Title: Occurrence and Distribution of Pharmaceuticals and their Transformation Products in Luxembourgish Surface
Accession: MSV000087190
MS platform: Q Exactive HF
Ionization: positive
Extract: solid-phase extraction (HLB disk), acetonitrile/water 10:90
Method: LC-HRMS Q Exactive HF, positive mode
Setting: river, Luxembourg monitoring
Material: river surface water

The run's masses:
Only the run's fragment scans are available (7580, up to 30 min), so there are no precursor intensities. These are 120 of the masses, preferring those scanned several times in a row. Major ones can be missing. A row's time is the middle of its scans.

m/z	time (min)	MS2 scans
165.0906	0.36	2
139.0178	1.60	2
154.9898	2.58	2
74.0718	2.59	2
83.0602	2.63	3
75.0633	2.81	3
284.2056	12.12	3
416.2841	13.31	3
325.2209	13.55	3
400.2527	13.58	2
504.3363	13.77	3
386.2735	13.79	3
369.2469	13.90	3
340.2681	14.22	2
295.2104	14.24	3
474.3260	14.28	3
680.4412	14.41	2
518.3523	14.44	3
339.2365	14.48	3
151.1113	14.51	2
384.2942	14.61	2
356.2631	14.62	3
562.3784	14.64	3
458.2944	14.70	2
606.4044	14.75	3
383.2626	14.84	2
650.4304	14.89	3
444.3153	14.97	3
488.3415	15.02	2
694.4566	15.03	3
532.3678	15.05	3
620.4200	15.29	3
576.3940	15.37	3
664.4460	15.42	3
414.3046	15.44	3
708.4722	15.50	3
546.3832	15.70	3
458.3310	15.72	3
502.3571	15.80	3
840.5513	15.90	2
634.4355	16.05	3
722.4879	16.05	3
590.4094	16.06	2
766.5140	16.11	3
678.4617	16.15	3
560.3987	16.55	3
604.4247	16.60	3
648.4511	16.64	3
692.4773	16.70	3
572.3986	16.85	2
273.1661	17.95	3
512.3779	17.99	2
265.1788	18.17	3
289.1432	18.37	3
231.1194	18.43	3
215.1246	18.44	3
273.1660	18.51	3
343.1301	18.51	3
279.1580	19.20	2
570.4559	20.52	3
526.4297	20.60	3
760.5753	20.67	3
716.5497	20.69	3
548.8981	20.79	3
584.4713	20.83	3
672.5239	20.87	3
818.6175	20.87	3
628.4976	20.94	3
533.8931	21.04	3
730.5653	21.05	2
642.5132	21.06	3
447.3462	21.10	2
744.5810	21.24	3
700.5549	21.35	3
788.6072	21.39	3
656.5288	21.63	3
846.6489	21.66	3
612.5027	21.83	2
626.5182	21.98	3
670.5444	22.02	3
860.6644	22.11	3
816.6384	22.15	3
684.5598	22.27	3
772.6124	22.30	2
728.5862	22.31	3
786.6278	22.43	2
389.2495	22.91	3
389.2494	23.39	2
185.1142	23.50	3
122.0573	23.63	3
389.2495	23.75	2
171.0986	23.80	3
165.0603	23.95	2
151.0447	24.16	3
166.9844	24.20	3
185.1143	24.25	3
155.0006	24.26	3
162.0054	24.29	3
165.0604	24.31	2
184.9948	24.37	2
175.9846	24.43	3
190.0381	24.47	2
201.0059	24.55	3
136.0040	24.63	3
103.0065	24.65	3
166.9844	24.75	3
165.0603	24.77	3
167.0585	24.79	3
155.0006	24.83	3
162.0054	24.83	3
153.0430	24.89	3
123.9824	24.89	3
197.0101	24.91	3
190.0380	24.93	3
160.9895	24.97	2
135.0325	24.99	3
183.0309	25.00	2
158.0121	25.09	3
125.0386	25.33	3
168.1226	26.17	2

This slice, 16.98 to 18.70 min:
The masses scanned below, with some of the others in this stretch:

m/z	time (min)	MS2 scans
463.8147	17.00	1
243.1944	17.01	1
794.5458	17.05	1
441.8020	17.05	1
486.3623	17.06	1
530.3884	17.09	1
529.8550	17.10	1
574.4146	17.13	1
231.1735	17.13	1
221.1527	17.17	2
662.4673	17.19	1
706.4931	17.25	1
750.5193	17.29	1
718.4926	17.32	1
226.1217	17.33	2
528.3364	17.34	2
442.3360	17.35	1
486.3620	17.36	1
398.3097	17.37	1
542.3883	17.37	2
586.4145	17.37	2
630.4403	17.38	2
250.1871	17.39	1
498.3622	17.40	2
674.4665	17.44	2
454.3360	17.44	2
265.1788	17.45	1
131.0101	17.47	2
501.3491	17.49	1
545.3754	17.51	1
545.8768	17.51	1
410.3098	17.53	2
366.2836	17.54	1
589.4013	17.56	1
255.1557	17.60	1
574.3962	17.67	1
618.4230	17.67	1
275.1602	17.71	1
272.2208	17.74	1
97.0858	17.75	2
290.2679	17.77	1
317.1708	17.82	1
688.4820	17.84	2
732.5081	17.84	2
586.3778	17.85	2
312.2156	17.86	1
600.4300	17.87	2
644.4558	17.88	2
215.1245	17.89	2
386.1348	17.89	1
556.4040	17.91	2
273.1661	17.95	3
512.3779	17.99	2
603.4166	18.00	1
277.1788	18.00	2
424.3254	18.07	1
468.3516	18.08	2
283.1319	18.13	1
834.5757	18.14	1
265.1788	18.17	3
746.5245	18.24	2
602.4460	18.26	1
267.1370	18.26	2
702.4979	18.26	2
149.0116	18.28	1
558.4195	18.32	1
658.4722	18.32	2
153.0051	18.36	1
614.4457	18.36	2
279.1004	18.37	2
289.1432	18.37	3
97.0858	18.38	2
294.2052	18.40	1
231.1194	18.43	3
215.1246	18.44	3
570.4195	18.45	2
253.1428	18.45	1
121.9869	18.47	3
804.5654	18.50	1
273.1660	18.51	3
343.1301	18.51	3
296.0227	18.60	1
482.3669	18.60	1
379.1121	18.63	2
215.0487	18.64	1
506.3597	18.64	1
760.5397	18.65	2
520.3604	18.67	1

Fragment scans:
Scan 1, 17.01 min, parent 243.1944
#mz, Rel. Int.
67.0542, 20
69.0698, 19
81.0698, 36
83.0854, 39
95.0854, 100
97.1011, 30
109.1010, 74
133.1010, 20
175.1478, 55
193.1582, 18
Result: Tentative composition C14H27O3+. Estimated probability 0.81.
Peak assignments:
  m/z 67.0542 C5H7+
  m/z 69.0698 C5H9+
  m/z 81.0698 C6H9+
  m/z 83.0854 C6H11+
  m/z 95.0854 C7H11+
  m/z 97.1011 C7H13+
  m/z 109.1010 C8H13+
  m/z 133.1010 C10H13+
  m/z 175.1478 C13H19+
  m/z 193.1582 C13H21O+

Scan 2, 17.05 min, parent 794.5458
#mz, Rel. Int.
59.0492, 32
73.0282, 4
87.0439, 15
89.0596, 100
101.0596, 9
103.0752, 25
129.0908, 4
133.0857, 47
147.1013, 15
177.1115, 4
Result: Fragments with one fitting formula: 89.0596 C4H9O2+, 87.0439 C4H7O2+, 59.0492 C3H7O+. Commonly read as 89.0596 (polyethylene glycol unit), though other structures fit.

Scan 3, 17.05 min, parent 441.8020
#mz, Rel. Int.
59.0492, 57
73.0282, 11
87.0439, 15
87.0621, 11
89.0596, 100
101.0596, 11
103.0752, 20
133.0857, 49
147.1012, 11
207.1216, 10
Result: Fragments with one fitting formula: 89.0596 C4H9O2+, 87.0439 C4H7O2+, 73.0282 C3H5O2+, 59.0492 C3H7O+. Commonly read as 89.0596 (polyethylene glycol unit), though other structures fit.

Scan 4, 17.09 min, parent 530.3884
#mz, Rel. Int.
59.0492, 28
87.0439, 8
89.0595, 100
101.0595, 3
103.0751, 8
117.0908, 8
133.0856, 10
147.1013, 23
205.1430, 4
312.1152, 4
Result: Ion C25H56NO10+, likely [M+NH4]+ of C25H52O10; structure open. Estimated probability 0.94.
Ranked candidates for C25H52O10 [M+NH4]+:
  CC(CO)OCC(C)OCC(C)OCC(C)OCC(C)OCC(C)OCC(C)OCCOCCO (in silico) (8%)
  COCC(O)COC(C)COC(C)COC(C)COC(C)COC(C)COC(C)COC(C)CO (3%)
  not listed (89%)
Peak assignments:
  m/z 59.0492 C3H7O+
  m/z 87.0439 C4H7O2+
  m/z 89.0595 C4H9O2+
  m/z 103.0751 C5H11O2+
  m/z 117.0908 C6H13O2+
  m/z 133.0856 C6H13O3+
  m/z 147.1013 C7H15O3+
  m/z 205.1430 C10H21O4+

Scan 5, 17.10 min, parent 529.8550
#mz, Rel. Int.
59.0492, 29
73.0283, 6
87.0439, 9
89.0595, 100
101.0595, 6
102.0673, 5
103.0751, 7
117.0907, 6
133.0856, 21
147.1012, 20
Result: Fragments with one fitting formula: 89.0595 C4H9O2+, 87.0439 C4H7O2+, 73.0283 C3H5O2+, 59.0492 C3H7O+. Commonly read as 89.0595 (polyethylene glycol unit), though other structures fit.

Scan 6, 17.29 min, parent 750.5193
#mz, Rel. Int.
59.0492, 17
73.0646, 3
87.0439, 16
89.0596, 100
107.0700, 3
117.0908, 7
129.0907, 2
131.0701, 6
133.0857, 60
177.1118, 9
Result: Fragments with one fitting formula: 89.0596 C4H9O2+, 87.0439 C4H7O2+, 59.0492 C3H7O+. Commonly read as 89.0596 (polyethylene glycol unit), though other structures fit.

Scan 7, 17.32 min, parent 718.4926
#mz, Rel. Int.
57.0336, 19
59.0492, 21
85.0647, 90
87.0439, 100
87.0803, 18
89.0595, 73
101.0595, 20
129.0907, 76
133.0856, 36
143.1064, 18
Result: Ion C34H72NO14+, likely [M+NH4]+ of C34H68O14; structure open. Estimated probability 0.97.
Peak assignments:
  m/z 57.0336 C3H5O+
  m/z 59.0492 C3H7O+
  m/z 85.0647 C5H9O+
  m/z 87.0439 C4H7O2+
  m/z 87.0803 C5H11O+
  m/z 89.0595 C4H9O2+
  m/z 101.0595 C5H9O2+
  m/z 129.0907 C7H13O2+
  m/z 133.0856 C6H13O3+
  m/z 143.1064 C8H15O2+

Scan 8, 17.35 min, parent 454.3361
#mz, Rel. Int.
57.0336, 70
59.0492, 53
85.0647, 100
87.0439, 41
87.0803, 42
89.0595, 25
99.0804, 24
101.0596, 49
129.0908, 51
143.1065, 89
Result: Ion C22H48NO8+, likely [M+NH4]+ of C22H44O8; structure open. Estimated probability 0.96. Class: Organooxygen compounds.
Peak assignments:
  m/z 57.0336 C3H5O+
  m/z 59.0492 C3H7O+
  m/z 85.0647 C5H9O+
  m/z 87.0439 C4H7O2+
  m/z 87.0803 C5H11O+
  m/z 89.0595 C4H9O2+
  m/z 99.0804 C6H11O+
  m/z 101.0596 C5H9O2+
  m/z 129.0908 C7H13O2+
  m/z 143.1065 C8H15O2+

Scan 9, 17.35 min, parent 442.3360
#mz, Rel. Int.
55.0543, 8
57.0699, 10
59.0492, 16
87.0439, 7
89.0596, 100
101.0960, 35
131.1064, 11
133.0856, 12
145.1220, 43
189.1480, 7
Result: Ion C21H48NO8+, likely [M+NH4]+ of C21H44O8; structure open. Estimated probability 0.93.
Ranked candidates for C21H44O8 [M+NH4]+:
  CCCCOCCOCCOCCOCCOCCOCCOCCOCCC (in silico) (7%)
  CCCCOCCOCCOCCOCCOCCOCCOCCOC(C)C (5%)
  not listed (88%)
Peak assignments:
  m/z 55.0543 C4H7+
  m/z 57.0699 C4H9+
  m/z 59.0492 C3H7O+
  m/z 87.0439 C4H7O2+
  m/z 89.0596 C4H9O2+
  m/z 101.0960 C6H13O+
  m/z 131.1064 C7H15O2+
  m/z 133.0856 C6H13O3+
  m/z 145.1220 C8H17O2+
  m/z 189.1480 C10H21O3+

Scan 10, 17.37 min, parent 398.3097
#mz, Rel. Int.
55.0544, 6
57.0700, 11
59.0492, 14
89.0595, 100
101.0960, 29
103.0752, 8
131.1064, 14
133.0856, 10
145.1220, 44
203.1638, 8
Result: Ion C19H44NO7+, likely [M+NH4]+ of C19H40O7; structure open. Estimated probability 0.96.
Peak assignments:
  m/z 55.0544 C4H7+
  m/z 57.0700 C4H9+
  m/z 59.0492 C3H7O+
  m/z 89.0595 C4H9O2+
  m/z 101.0960 C6H13O+
  m/z 103.0752 C5H11O2+
  m/z 131.1064 C7H15O2+
  m/z 133.0856 C6H13O3+
  m/z 145.1220 C8H17O2+
  m/z 203.1638 C11H23O3+

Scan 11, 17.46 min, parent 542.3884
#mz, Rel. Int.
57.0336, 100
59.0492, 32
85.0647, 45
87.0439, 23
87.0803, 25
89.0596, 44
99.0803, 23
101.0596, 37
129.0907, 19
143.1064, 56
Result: Ion C26H56NO10+, likely [M+NH4]+ of C26H52O10; structure open. Estimated probability 0.93.
Peak assignments:
  m/z 57.0336 C3H5O+
  m/z 59.0492 C3H7O+
  m/z 85.0647 C5H9O+
  m/z 87.0439 C4H7O2+
  m/z 87.0803 C5H11O+
  m/z 89.0596 C4H9O2+
  m/z 99.0803 C6H11O+
  m/z 101.0596 C5H9O2+
  m/z 129.0907 C7H13O2+
  m/z 143.1064 C8H15O2+

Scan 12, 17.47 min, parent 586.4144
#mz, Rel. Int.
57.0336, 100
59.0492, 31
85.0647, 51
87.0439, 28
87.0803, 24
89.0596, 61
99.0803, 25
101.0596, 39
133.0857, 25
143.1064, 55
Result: Ion C28H60NO11+, likely [M+NH4]+ of C28H56O11; structure open. Estimated probability 0.96.
Peak assignments:
  m/z 57.0336 C3H5O+
  m/z 59.0492 C3H7O+
  m/z 85.0647 C5H9O+
  m/z 87.0439 C4H7O2+
  m/z 87.0803 C5H11O+
  m/z 89.0596 C4H9O2+
  m/z 99.0803 C6H11O+
  m/z 101.0596 C5H9O2+
  m/z 133.0857 C6H13O3+
  m/z 143.1064 C8H15O2+

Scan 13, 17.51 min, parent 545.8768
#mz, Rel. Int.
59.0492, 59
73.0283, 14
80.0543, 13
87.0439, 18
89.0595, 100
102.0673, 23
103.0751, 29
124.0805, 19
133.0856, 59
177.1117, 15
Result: Fragments with one fitting formula: 89.0595 C4H9O2+, 87.0439 C4H7O2+, 73.0283 C3H5O2+, 59.0492 C3H7O+. Commonly read as 89.0595 (polyethylene glycol unit), though other structures fit.

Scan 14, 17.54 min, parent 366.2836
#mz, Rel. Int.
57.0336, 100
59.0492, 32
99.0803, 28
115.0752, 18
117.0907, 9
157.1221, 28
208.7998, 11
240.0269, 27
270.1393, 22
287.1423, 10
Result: Ion C18H40NO6+, likely [M+NH4]+ of C18H36O6; structure open. Estimated probability 0.95.
Ranked candidates for C18H36O6 [M+NH4]+:
  C=CCOCC(C)OCC(C)OCC(C)OCC(C)OCC(C)O (38%)
  C=CCOC(C)COC(C)COC(C)COC(C)COC(C)CO (17%)
  CC1COC(C)COC(C)COC(C)COC(C)COC(C)CO1 (16%)
  not listed (29%)
Peak assignments:
  m/z 57.0336 C3H5O+
  m/z 59.0492 C3H7O+
  m/z 99.0803 C6H11O+
  m/z 115.0752 C6H11O2+
  m/z 117.0907 C6H13O2+
  m/z 157.1221 C9H17O2+

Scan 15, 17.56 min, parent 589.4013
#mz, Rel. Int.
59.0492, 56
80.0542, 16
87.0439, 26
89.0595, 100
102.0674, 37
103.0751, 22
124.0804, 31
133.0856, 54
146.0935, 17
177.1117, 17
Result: Fragments with one fitting formula: 89.0595 C4H9O2+, 87.0439 C4H7O2+, 59.0492 C3H7O+. Commonly read as 89.0595 (polyethylene glycol unit), though other structures fit.

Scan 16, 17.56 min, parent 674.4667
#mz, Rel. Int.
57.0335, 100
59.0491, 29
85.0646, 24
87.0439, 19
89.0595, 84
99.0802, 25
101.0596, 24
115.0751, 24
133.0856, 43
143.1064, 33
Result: Ion C32H68NO13+, likely [M+NH4]+ of C32H64O13; structure open. Estimated probability 0.97.
Peak assignments:
  m/z 57.0335 C3H5O+
  m/z 59.0491 C3H7O+
  m/z 85.0646 C5H9O+
  m/z 87.0439 C4H7O2+
  m/z 89.0595 C4H9O2+
  m/z 99.0802 C6H11O+
  m/z 101.0596 C5H9O2+
  m/z 115.0751 C6H11O2+
  m/z 133.0856 C6H13O3+
  m/z 143.1064 C8H15O2+

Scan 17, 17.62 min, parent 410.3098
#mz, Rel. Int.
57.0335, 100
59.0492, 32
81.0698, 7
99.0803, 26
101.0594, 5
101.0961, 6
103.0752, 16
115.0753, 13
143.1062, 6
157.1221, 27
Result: Ion C20H44NO7+, likely [M+NH4]+ of C20H40O7; structure open. Estimated probability 0.96. Class: Organooxygen compounds.
Ranked candidates for C20H40O7 [M+NH4]+:
  C=COC(C)COC(C)COC(C)COC(C)COC(C)COC(C)CO (5%)
  C=COCC(C)OCC(C)OCC(C)OCC(C)OCC(C)OCC(C)O (4%)
  C=CCOCC(C)OCC(C)OCC(C)OCC(C)OCC(C)OCCO (in silico) (3%)
  not listed (88%)
Peak assignments:
  m/z 57.0335 C3H5O+
  m/z 59.0492 C3H7O+
  m/z 81.0698 C6H9+
  m/z 99.0803 C6H11O+
  m/z 101.0594 C5H9O2+
  m/z 101.0961 C6H13O+
  m/z 103.0752 C5H11O2+
  m/z 115.0753 C6H11O2+
  m/z 143.1062 C8H15O2+
  m/z 157.1221 C9H17O2+

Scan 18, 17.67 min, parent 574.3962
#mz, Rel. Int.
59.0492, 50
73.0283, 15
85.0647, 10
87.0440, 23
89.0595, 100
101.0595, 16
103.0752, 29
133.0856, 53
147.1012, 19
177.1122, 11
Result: Ranked ion formulas (unconfirmed): C30H56NO9+ 0.11. Fragments with one fitting formula: 89.0595 C4H9O2+, 87.0440 C4H7O2+, 73.0283 C3H5O2+, 59.0492 C3H7O+. Commonly read as 89.0595 (polyethylene glycol unit), though other structures fit.

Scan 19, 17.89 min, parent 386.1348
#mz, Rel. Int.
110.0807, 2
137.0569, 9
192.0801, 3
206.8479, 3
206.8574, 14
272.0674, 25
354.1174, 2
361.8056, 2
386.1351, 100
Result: Ion C22H21NNaO4+, likely [M+Na]+ of C22H21NO4; structure open. Estimated probability 0.92. Class: Benzene and substituted derivatives. Another ion of the same compound would help confirm this.
Peak assignments:
  m/z 137.0569 C6H10NaO2+
  m/z 192.0801 C14H10N+
  m/z 272.0674 C16H11NNaO2+
  m/z 386.1351 C22H21NNaO4+ (precursor)

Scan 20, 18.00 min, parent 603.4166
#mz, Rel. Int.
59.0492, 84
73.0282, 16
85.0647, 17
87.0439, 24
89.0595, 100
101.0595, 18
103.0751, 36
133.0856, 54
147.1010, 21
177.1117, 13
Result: Fragments with one fitting formula: 89.0595 C4H9O2+, 87.0439 C4H7O2+, 73.0282 C3H5O2+, 59.0492 C3H7O+. Commonly read as 89.0595 (polyethylene glycol unit), though other structures fit.

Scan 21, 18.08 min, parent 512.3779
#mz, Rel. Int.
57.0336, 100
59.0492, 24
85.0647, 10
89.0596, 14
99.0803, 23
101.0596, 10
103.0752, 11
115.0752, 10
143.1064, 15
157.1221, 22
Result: Ion C25H54NO9+, likely [M+NH4]+ of C25H50O9; structure open. Estimated probability 0.84. Class: Organooxygen compounds.
Peak assignments:
  m/z 57.0336 C3H5O+
  m/z 59.0492 C3H7O+
  m/z 85.0647 C5H9O+
  m/z 89.0596 C4H9O2+
  m/z 99.0803 C6H11O+
  m/z 101.0596 C5H9O2+
  m/z 103.0752 C5H11O2+
  m/z 115.0752 C6H11O2+
  m/z 143.1064 C8H15O2+
  m/z 157.1221 C9H17O2+

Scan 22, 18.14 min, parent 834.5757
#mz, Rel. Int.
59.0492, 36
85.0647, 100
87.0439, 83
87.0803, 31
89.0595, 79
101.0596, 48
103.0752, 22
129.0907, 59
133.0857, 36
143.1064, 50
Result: Fragments with one fitting formula: 89.0595 C4H9O2+, 87.0439 C4H7O2+, 59.0492 C3H7O+. Commonly read as 89.0595 (polyethylene glycol unit), though other structures fit.

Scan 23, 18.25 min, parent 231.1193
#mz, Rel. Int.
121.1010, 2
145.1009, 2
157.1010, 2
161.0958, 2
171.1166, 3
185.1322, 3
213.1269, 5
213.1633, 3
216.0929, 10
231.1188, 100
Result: Fragments with one fitting formula: 171.1166 C13H15+, 157.1010 C12H13+, 145.1009 C11H13+, 121.1010 C9H13+.

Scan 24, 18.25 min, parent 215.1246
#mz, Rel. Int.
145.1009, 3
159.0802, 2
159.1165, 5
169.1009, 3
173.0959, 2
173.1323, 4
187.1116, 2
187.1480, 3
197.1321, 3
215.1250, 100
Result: Not annotated.

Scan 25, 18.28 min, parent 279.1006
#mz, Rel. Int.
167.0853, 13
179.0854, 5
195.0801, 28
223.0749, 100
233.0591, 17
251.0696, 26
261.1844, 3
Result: Ion C18H15O3+, likely [M+H]+ of C18H14O3; structure open. Estimated probability 0.83.
Ranked candidates:
  2-ethoxy-3-phenylnaphthalene-1,4-dione, CCOC1=C(c2ccccc2)C(=O)c2ccccc2C1=O as [M+H]+ (49%)
  2-ethoxy-6-phenylnaphthalene-1,4-dione, CCOC1=CC(=O)c2cc(-c3ccccc3)ccc2C1=O as [M+H]+ (7%)
  ethyl 2-[3-(2-hydroxyphenyl)prop-2-enoyl]benzoate, CCOC(=O)c1ccccc1C(=O)C=Cc1ccccc1O as [M+H-H2O]+ (4%)
  CCOC1=C(c2ccccc2)C(=O)C(=O)c2ccccc21 as [M+H]+ (in silico) (3%)
  not listed (37%)
Peak assignments:
  m/z 167.0853 C13H11+
  m/z 179.0854 C14H11+
  m/z 195.0801 C14H11O+ (loss of C4H4O2)
  m/z 223.0749 C15H11O2+ (loss of C3H4O)
  m/z 233.0591 C16H9O2+ (loss of C2H6O)
  m/z 251.0696 C16H11O3+ (loss of C2H4)

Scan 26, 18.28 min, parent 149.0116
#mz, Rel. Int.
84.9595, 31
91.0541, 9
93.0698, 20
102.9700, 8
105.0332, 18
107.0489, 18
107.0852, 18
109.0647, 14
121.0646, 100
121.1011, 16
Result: Not annotated.

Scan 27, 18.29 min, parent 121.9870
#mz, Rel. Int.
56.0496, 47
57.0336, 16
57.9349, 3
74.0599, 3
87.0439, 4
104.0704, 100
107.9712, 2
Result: Reads as inorganic or metal-containing ion. This scan alone may not settle the call. Estimated probability 0.75.

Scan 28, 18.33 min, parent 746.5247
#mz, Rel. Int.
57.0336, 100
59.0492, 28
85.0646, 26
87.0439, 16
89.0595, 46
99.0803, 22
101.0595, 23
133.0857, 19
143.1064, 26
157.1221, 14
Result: Ion C36H76NO14+, likely [M+NH4]+ of C36H72O14; structure open. Estimated probability 0.96.
Peak assignments:
  m/z 57.0336 C3H5O+
  m/z 59.0492 C3H7O+
  m/z 85.0646 C5H9O+
  m/z 87.0439 C4H7O2+
  m/z 89.0595 C4H9O2+
  m/z 99.0803 C6H11O+
  m/z 101.0595 C5H9O2+
  m/z 133.0857 C6H13O3+
  m/z 143.1064 C8H15O2+
  m/z 157.1221 C9H17O2+

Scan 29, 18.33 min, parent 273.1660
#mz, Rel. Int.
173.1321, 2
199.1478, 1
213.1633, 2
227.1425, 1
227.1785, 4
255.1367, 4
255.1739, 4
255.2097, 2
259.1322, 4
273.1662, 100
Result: Fragments with one fitting formula: 173.1321 C13H17+.

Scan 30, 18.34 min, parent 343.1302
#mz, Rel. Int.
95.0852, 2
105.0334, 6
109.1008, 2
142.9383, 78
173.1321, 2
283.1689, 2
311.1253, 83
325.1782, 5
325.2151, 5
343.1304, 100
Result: Tentative composition C21H20NaO3+. Another ion of the same compound would help confirm this. Some main peaks are unassigned, so the spectrum may be mixed.

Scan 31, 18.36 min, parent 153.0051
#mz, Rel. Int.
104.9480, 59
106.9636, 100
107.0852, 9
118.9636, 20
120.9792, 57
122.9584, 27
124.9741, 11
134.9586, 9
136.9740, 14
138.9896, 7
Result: Reads as inorganic or metal-containing ion. Estimated probability 0.80.

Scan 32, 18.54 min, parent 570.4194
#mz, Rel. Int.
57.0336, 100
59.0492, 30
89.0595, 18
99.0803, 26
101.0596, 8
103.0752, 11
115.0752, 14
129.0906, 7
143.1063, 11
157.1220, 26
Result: Ion C28H60NO10+, likely [M+NH4]+ of C28H56O10; structure open. Estimated probability 0.89.
Peak assignments:
  m/z 57.0336 C3H5O+
  m/z 59.0492 C3H7O+
  m/z 89.0595 C4H9O2+
  m/z 99.0803 C6H11O+
  m/z 101.0596 C5H9O2+
  m/z 103.0752 C5H11O2+
  m/z 115.0752 C6H11O2+
  m/z 129.0906 C7H13O2+
  m/z 143.1063 C8H15O2+
  m/z 157.1220 C9H17O2+

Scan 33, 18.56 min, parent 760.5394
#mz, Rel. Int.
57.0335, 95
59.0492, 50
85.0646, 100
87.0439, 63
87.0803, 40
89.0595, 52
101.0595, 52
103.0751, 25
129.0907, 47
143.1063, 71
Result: Tentative composition C37H78NO14+. This scan alone may not settle the call. Estimated probability 0.64.
Peak assignments:
  m/z 57.0335 C3H5O+
  m/z 59.0492 C3H7O+
  m/z 85.0646 C5H9O+
  m/z 87.0439 C4H7O2+
  m/z 87.0803 C5H11O+
  m/z 89.0595 C4H9O2+
  m/z 101.0595 C5H9O2+
  m/z 103.0751 C5H11O2+
  m/z 129.0907 C7H13O2+
  m/z 143.1063 C8H15O2+

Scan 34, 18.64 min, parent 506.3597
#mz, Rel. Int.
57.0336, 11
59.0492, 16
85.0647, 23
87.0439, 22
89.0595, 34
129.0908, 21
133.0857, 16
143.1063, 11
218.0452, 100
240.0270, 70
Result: Fragments with one fitting formula: 89.0595 C4H9O2+, 87.0439 C4H7O2+, 59.0492 C3H7O+, 57.0336 C3H5O+. Commonly read as 89.0595 (polyethylene glycol unit), though other structures fit.

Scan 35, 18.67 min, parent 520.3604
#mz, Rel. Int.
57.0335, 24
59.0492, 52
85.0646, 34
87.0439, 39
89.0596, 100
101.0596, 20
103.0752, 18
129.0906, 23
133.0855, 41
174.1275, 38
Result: Ranked ion formulas (unconfirmed): C30H50NO6+ 0.33. Fragments with one fitting formula: 174.1275 C12H16N+, 89.0596 C4H9O2+, 87.0439 C4H7O2+, 59.0492 C3H7O+, 57.0335 C3H5O+. Commonly read as 89.0596 (polyethylene glycol unit), though other structures fit.

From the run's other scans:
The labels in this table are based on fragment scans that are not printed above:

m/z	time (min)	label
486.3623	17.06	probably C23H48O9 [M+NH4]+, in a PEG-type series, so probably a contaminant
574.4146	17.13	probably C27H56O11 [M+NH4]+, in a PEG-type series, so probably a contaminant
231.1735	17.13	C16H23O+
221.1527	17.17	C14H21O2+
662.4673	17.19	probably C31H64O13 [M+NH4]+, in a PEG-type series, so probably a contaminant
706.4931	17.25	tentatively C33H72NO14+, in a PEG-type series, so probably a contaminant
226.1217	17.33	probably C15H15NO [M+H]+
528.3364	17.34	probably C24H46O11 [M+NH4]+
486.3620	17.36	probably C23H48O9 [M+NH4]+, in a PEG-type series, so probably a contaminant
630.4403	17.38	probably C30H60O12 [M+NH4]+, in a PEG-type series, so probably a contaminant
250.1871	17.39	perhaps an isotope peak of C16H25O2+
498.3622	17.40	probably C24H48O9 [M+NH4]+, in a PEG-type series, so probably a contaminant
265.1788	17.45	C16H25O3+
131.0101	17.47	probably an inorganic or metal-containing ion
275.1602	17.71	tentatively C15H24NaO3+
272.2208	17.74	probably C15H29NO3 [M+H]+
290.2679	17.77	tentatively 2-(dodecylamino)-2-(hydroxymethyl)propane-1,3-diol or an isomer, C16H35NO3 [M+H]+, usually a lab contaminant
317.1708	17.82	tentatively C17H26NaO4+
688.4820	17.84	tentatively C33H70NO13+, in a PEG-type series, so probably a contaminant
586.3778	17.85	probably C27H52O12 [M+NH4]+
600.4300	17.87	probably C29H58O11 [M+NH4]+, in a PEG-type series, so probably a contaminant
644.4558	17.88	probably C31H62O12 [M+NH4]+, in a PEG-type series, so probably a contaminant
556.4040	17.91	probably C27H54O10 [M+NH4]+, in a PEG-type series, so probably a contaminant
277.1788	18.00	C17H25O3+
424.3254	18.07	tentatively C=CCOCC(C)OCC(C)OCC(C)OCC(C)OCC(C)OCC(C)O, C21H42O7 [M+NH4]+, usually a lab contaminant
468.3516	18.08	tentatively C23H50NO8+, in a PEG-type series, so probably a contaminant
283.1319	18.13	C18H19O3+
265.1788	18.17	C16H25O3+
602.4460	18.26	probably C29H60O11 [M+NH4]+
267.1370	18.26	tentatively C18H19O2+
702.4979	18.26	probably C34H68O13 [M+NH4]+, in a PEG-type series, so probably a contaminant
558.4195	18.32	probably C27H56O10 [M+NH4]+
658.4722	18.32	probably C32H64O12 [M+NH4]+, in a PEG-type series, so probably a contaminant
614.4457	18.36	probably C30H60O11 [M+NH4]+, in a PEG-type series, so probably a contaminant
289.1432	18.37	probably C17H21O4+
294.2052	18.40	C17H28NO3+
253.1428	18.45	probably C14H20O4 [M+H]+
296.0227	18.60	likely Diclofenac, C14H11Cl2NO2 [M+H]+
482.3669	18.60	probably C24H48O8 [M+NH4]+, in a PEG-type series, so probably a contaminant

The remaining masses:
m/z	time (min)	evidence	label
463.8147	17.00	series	likely a PEG-type polymer or detergent, one of a series with steps of C2H4O
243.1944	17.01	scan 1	tentatively C14H27O3+
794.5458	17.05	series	likely a PEG-type polymer or detergent, one of a series with steps of C2H4O
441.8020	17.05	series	likely a PEG-type polymer or detergent, one of a series with steps of C2H4O
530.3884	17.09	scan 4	probably C25H52O10 [M+NH4]+, in a PEG-type series, so probably a contaminant
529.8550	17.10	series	likely a PEG-type polymer or detergent, one of a series with steps of C2H4O
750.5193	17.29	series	likely a PEG-type polymer or detergent, one of a series with steps of C2H4O
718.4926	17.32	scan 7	probably C34H68O14 [M+NH4]+, in a PEG-type series, so probably a contaminant
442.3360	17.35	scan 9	probably C21H44O8 [M+NH4]+, in a PEG-type series, so probably a contaminant
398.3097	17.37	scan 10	probably C19H40O7 [M+NH4]+, in a PEG-type series, so probably a contaminant
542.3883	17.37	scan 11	probably C26H52O10 [M+NH4]+, in a PEG-type series, so probably a contaminant
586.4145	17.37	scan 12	probably C28H56O11 [M+NH4]+, in a PEG-type series, so probably a contaminant
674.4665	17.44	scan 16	probably C32H64O13 [M+NH4]+, in a PEG-type series, so probably a contaminant
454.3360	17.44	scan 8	probably C22H44O8 [M+NH4]+, in a PEG-type series, so probably a contaminant
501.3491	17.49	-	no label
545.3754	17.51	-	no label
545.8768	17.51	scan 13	no label
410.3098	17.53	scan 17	probably C20H40O7 [M+NH4]+, in a PEG-type series, so probably a contaminant
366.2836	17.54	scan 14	probably C18H36O6 [M+NH4]+, in a PEG-type series, so probably a contaminant
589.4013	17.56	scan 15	no label
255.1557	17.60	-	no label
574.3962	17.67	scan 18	no label
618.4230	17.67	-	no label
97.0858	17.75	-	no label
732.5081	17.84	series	likely a PEG-type polymer or detergent, one of a series with steps of C2H4O
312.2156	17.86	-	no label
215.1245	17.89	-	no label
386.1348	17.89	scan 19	probably C22H21NO4 [M+Na]+
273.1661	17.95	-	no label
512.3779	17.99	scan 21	probably C25H50O9 [M+NH4]+, in a PEG-type series, so probably a contaminant
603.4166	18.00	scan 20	no label
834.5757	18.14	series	likely a PEG-type polymer or detergent, one of a series with steps of C2H4O
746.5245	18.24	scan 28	probably C36H72O14 [M+NH4]+, in a PEG-type series, so probably a contaminant
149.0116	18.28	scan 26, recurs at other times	no label (perhaps background, or a peak's tail)
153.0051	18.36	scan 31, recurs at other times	probably an inorganic or metal-containing ion (perhaps background, or a peak's tail)
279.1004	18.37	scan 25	probably C18H14O3 [M+H]+
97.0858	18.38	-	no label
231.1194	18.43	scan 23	no label
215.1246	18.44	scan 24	no label
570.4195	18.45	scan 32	probably C28H56O10 [M+NH4]+, in a PEG-type series, so probably a contaminant
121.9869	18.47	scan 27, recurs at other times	probably an inorganic or metal-containing ion (perhaps background, or a peak's tail)
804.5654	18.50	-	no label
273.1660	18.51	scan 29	no label
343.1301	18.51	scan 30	tentatively C21H20NaO3+ (the spectrum may be mixed)
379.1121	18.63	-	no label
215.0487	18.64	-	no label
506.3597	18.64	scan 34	no label
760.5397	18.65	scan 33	tentatively C37H78NO14+
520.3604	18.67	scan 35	no label